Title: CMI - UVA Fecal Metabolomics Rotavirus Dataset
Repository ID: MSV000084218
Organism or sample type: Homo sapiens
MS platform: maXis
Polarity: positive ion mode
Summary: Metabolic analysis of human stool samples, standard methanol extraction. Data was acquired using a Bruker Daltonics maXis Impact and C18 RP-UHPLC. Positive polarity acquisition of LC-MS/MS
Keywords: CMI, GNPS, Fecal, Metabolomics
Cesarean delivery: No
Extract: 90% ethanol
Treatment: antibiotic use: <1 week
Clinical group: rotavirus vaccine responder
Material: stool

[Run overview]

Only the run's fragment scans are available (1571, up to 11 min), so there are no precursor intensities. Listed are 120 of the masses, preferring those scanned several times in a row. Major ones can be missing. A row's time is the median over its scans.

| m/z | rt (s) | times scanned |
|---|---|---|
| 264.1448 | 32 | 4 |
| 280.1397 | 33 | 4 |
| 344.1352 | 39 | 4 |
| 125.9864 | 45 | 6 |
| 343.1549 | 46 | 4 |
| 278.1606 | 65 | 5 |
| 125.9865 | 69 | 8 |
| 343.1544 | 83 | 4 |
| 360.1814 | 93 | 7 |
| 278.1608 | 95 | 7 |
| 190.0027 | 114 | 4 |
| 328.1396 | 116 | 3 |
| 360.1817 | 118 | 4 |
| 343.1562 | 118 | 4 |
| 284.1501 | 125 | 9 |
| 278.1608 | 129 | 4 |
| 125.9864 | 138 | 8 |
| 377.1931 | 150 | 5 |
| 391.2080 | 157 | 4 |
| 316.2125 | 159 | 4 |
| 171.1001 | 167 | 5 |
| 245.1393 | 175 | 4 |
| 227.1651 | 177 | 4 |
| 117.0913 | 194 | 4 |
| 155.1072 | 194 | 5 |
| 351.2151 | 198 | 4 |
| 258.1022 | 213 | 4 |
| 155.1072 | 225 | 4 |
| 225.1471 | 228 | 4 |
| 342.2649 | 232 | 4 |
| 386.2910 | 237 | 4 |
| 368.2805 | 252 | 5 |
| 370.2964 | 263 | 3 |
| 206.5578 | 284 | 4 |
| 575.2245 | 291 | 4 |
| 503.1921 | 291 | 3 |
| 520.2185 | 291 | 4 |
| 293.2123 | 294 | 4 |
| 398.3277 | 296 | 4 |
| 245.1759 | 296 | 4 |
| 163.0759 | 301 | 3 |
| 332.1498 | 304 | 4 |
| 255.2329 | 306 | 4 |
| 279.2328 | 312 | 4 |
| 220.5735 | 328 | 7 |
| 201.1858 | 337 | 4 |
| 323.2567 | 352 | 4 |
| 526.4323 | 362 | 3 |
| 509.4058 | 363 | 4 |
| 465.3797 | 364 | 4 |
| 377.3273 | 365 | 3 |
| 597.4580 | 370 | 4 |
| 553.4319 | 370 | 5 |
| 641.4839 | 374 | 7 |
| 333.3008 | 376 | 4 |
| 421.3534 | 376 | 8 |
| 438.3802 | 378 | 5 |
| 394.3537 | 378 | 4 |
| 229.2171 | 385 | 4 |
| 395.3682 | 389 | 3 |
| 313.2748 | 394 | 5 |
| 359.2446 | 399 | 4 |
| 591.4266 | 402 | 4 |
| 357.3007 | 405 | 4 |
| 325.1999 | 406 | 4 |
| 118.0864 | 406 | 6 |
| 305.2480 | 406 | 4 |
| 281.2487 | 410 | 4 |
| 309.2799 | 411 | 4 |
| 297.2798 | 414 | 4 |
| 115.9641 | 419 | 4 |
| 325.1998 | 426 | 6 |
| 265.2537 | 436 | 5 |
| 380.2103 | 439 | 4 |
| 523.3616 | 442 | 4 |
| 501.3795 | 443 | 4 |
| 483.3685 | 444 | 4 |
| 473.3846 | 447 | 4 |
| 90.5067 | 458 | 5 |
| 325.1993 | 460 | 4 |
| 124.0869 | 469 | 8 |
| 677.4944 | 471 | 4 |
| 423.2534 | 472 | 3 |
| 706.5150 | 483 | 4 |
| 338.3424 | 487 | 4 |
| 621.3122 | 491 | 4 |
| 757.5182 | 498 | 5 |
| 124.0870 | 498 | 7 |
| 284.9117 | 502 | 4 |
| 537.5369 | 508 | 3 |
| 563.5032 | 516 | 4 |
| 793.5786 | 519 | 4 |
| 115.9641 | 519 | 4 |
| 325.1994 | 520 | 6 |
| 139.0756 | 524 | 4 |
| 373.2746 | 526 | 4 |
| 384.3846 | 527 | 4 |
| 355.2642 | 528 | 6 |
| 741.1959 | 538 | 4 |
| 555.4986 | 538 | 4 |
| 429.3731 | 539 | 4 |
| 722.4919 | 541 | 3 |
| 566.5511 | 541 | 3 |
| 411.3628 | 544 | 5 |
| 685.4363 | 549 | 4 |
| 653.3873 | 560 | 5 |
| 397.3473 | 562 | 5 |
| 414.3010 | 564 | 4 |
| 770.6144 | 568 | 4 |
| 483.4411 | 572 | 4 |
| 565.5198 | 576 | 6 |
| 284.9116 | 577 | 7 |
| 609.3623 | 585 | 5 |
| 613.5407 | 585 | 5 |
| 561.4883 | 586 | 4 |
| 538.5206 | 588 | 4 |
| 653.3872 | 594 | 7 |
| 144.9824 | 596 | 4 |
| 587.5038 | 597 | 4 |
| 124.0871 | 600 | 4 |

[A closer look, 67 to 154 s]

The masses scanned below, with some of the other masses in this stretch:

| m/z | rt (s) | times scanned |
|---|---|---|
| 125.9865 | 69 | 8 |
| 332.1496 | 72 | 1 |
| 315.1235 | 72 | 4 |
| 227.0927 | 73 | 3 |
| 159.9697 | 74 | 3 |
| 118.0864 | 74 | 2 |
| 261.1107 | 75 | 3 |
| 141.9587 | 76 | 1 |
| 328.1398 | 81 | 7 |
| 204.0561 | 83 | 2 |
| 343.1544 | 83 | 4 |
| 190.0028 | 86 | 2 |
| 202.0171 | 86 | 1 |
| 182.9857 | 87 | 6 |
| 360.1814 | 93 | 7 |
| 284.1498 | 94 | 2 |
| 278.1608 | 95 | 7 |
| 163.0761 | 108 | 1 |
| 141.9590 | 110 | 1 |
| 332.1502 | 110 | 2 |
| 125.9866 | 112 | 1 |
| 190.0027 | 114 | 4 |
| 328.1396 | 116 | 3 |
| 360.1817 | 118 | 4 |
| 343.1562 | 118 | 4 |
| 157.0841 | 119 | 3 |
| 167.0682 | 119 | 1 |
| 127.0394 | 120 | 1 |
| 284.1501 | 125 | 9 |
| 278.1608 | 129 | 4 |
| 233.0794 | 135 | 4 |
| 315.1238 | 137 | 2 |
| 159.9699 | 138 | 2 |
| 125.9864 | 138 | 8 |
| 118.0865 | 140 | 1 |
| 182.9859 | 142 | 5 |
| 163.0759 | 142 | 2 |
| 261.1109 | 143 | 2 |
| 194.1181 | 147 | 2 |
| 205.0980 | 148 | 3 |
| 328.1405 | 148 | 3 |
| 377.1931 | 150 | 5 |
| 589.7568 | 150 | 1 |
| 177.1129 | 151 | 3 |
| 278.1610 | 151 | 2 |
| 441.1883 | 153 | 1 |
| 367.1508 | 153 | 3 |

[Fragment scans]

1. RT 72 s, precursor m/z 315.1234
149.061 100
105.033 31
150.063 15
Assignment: Likely Diethylene glycol dibenzoate, O=C(OCCOCCOC(=O)c1ccccc1)c1ccccc1 (C18H18O5, [M+H]+). A better scan would help confirm this.
Peak formulas, by exact mass:
- 105.033 C7H5O+ benzoyl
- 149.061 C9H9O2+
Structure candidates for C18H18O5 [M+H]+, most likely first:
- Diethylene glycol dibenzoate, O=C(OCCOCCOC(=O)c1ccccc1)c1ccccc1: 0.87
- something else: 0.13

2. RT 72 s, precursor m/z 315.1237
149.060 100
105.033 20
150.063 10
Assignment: Likely Diethylene glycol dibenzoate, O=C(OCCOCCOC(=O)c1ccccc1)c1ccccc1 (C18H18O5, [M+H]+).
Peak formulas, by exact mass:
- 105.033 C7H5O+ benzoyl
- 149.060 C9H9O2+
Structure candidates for C18H18O5 [M+H]+, most likely first:
- Diethylene glycol dibenzoate, O=C(OCCOCCOC(=O)c1ccccc1)c1ccccc1: 0.84
- something else: 0.16

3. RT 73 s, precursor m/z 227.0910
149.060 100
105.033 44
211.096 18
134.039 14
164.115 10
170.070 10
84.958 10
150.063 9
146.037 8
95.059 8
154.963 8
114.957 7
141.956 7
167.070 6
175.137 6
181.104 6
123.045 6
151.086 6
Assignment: Composition C11H15O5+; not identified further. A better scan would help confirm this.
Peak formulas, by exact mass:
- 105.033 C7H5O+
- 123.045 C7H7O2+
- 149.060 C9H9O2+ (C2H6O3 lost)
- 167.070 C9H11O3+ (C2H4O2 lost)
Structure candidates for C11H14O5 [M+H]+, most likely first:
- Genipin, COC(=O)C1=COC(O)C2C(CO)=CCC12: 0.21
- COC(=O)C1=COC(O)C2C1CC1OC12C: 0.08
- epoxyserinone B, COC1=CC(=O)C2(C)OC23CC(C)OC13O: 0.04
- something else: 0.67

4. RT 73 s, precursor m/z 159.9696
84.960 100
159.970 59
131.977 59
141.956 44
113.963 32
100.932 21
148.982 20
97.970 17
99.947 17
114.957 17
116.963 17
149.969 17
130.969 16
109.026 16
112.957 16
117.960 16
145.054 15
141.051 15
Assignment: Likely inorganic or metal-containing ion.

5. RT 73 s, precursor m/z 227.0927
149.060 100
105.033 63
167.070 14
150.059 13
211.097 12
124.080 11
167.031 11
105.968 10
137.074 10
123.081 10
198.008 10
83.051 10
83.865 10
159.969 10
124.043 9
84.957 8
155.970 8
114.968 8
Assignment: C11H15O5+; most likely C11H14O5 as [M+H]+. No structure assigned.
Peak formulas, by exact mass:
- 105.033 C7H5O+
- 123.081 C8H11O+
- 149.060 C9H9O2+ (C2H6O3 lost)
- 167.070 C9H11O3+ (C2H4O2 lost)
Structure candidates for C11H14O5 [M+H]+, most likely first:
- Genipin, COC(=O)C1=COC(O)C2C(CO)=CCC12: 0.26
- COC(=O)C1=COC(O)C2C1CC1OC12C: 0.10
- something else: 0.64

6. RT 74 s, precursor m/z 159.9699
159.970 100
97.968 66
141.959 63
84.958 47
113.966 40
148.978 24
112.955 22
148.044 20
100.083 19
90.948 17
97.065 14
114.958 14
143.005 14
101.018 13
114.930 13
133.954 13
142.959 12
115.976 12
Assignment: Likely inorganic or metal-containing ion.

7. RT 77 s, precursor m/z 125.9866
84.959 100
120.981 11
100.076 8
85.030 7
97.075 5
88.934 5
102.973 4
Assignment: Reads as calcium adduct ion (CaC3H4NO2+).

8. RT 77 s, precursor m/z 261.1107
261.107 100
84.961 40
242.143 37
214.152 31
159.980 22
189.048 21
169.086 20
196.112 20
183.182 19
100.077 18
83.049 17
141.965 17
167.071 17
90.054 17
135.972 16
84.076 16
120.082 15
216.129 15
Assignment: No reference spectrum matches. Formula: undetermined. Fragments with one fitting formula: 120.082 C8H10N+. Commonly read as 120.082 (phenylalanine immonium), though other structures fit.

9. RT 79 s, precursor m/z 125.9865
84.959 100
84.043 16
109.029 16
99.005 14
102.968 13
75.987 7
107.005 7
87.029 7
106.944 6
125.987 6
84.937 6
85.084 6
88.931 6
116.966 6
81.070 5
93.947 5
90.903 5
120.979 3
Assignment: Likely inorganic or metal-containing ion.

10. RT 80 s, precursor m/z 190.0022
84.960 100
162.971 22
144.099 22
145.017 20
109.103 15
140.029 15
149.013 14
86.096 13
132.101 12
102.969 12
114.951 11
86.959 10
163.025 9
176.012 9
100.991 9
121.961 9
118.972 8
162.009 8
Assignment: Likely inorganic or metal-containing ion. A better scan would help confirm this.

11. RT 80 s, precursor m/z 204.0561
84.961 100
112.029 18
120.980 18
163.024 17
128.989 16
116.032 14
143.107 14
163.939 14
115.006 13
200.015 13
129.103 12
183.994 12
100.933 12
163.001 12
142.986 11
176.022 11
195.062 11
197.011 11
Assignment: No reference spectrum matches. Formula: undetermined.

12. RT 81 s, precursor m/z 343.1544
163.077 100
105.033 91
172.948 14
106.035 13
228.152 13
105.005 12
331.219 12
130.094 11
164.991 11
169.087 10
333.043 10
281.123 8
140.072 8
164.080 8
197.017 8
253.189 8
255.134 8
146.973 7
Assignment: Composition C20H23O5+; not identified further.

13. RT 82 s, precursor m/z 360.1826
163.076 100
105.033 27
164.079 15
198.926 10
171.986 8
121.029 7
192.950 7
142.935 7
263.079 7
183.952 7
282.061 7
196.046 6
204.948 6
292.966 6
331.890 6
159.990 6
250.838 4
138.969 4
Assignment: Composition C20H26NO5+; not identified further. A better scan would help confirm this.
Peak formulas, by exact mass:
- 105.033 C7H5O+
- 121.029 C7H5O2+
- 163.076 C10H11O2+

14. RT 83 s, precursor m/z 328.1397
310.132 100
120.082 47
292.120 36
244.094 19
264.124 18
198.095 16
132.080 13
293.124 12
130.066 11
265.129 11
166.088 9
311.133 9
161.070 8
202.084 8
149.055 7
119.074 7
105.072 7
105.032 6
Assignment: C15H22NO7+; most likely C15H21NO7 as [M+H]+. No structure assigned.

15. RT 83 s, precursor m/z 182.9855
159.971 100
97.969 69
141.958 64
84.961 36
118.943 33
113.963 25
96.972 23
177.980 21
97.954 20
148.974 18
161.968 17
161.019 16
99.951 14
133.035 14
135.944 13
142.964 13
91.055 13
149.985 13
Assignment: Likely inorganic or metal-containing ion.

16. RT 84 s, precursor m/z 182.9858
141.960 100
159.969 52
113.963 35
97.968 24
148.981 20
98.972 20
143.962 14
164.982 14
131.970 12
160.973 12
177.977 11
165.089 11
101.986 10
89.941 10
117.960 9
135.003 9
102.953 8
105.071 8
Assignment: Likely inorganic or metal-containing ion.

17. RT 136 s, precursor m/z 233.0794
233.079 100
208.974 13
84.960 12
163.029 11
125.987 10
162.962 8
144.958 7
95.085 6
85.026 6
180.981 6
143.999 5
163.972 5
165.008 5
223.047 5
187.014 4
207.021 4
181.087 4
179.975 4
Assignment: Ion formula probably C11H14NaO4+. This ion alone may not settle the call.

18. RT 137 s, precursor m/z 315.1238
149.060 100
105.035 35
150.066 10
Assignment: Likely Diethylene glycol dibenzoate, O=C(OCCOCCOC(=O)c1ccccc1)c1ccccc1 (C18H18O5, [M+H]+). A better scan would help confirm this.
Peak formulas, by exact mass:
- 149.060 C9H9O2+
Structure candidates for C18H18O5 [M+H]+, most likely first:
- Diethylene glycol dibenzoate, O=C(OCCOCCOC(=O)c1ccccc1)c1ccccc1: 0.87
- something else: 0.13

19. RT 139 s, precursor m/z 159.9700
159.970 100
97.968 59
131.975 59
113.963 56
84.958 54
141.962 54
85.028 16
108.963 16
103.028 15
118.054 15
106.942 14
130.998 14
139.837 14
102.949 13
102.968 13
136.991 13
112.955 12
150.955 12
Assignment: Likely inorganic or metal-containing ion.

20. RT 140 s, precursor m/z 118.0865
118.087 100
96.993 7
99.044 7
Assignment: Composition C5H12NO2+; not identified further. A better scan would help confirm this.

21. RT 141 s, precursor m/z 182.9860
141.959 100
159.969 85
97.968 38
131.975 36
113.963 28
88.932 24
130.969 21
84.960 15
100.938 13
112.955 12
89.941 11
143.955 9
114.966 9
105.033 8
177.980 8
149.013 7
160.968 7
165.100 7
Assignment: Likely inorganic or metal-containing ion.

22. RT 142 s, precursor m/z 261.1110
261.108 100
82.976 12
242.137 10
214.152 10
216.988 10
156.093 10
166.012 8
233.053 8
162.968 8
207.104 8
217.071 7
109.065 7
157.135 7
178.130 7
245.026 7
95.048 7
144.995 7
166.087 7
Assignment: Composition C13H18NaO4+; not identified further. This ion alone may not settle the call.

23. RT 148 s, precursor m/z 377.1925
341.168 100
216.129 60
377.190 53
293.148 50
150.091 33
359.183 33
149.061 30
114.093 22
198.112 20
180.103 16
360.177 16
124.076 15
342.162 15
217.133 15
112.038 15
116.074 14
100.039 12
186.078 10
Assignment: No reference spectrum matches. Formula: undetermined. Neutral losses: H2O to 359.183. Fragments with one fitting formula: 100.039 C4H6NO2+.

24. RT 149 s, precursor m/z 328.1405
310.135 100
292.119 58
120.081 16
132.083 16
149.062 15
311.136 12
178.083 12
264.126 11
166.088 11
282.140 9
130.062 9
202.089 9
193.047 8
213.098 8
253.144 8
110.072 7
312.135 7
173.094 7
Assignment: C15H22NO7+; most likely C15H21NO7 as [M+H]+. No structure assigned.

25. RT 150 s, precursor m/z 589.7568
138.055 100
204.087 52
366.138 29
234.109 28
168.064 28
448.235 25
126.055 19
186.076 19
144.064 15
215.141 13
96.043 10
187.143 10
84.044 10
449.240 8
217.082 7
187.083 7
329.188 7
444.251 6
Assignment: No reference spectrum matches. Formula: undetermined. Fragments with one fitting formula: 138.055 C7H8NO2+, 84.044 C4H6NO+.

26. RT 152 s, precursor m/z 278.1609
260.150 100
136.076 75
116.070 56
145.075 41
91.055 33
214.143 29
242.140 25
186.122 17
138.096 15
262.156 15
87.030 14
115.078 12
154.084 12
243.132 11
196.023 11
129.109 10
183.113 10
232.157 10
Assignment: C12H24NO6+; most likely C12H23NO6 as [M+H]+. No structure assigned. A better scan would help confirm this.
Peak formulas, by exact mass:
- 91.055 C7H7+
- 116.070 C5H10NO2+
- 136.076 C8H10NO+
- 214.143 C11H20NO3+ (CH2O2 + H2O lost)
- 242.140 C12H20NO4+ (2 H2O lost)
- 260.150 C12H22NO5+ (H2O lost)

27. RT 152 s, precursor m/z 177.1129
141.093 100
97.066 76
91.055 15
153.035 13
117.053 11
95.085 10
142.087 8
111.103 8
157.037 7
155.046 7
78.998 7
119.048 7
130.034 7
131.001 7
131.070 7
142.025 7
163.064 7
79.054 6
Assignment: C8H17O4+; most likely C8H16O4 as [M+H]+. No structure assigned.

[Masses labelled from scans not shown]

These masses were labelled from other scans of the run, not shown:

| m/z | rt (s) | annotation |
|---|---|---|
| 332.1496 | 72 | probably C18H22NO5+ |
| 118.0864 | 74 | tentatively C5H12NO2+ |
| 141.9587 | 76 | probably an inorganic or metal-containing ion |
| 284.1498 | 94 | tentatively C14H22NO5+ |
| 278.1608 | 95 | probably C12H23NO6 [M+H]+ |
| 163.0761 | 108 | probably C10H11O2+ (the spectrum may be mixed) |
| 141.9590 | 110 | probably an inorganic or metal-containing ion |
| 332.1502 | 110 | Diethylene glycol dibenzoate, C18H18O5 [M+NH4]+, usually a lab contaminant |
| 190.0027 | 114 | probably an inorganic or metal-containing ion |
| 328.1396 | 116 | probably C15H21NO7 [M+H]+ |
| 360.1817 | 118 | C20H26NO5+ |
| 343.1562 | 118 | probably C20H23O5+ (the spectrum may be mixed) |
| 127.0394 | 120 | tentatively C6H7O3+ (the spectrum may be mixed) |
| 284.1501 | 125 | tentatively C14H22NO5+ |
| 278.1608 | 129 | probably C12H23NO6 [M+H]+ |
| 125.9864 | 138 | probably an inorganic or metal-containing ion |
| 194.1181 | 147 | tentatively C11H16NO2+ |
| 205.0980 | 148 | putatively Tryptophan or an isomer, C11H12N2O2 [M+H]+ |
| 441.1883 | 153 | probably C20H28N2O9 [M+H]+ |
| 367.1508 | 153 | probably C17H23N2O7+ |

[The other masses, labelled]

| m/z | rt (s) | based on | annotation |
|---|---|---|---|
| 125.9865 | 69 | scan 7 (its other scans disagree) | probably a calcium adduct ion |
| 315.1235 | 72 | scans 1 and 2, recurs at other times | likely Diethylene glycol dibenzoate, C18H18O5 [M+H]+, usually a lab contaminant (perhaps background, or a peak's tail) |
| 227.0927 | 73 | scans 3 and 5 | probably C11H14O5 [M+H]+ |
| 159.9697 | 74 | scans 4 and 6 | probably an inorganic or metal-containing ion |
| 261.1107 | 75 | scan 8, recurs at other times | unassigned (perhaps background, or a peak's tail) |
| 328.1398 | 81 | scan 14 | probably C15H21NO7 [M+H]+ |
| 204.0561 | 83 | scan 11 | unassigned |
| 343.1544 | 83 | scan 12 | probably C20H23O5+ |
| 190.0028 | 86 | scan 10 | probably an inorganic or metal-containing ion |
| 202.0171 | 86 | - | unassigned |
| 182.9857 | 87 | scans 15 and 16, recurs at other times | probably an inorganic or metal-containing ion (perhaps background, or a peak's tail) |
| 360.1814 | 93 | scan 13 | probably C20H26NO5+ |
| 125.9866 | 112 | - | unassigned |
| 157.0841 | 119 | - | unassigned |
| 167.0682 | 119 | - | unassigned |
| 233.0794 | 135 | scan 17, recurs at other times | tentatively C11H14NaO4+ (perhaps background, or a peak's tail) |
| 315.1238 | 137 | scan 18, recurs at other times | likely Diethylene glycol dibenzoate, C18H18O5 [M+H]+, usually a lab contaminant (perhaps background, or a peak's tail) |
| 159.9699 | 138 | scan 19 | probably an inorganic or metal-containing ion |
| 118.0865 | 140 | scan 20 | probably C5H12NO2+ |
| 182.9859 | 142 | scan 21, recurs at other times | probably an inorganic or metal-containing ion (perhaps background, or a peak's tail) |
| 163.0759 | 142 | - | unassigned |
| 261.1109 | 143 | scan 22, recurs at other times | probably C13H18NaO4+ (perhaps background, or a peak's tail) |
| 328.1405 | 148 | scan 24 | probably C15H21NO7 [M+H]+ |
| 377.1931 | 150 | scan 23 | unassigned |
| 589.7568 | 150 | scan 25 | unassigned |
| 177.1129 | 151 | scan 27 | probably C8H16O4 [M+H]+ |
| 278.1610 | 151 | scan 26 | probably C12H23NO6 [M+H]+ |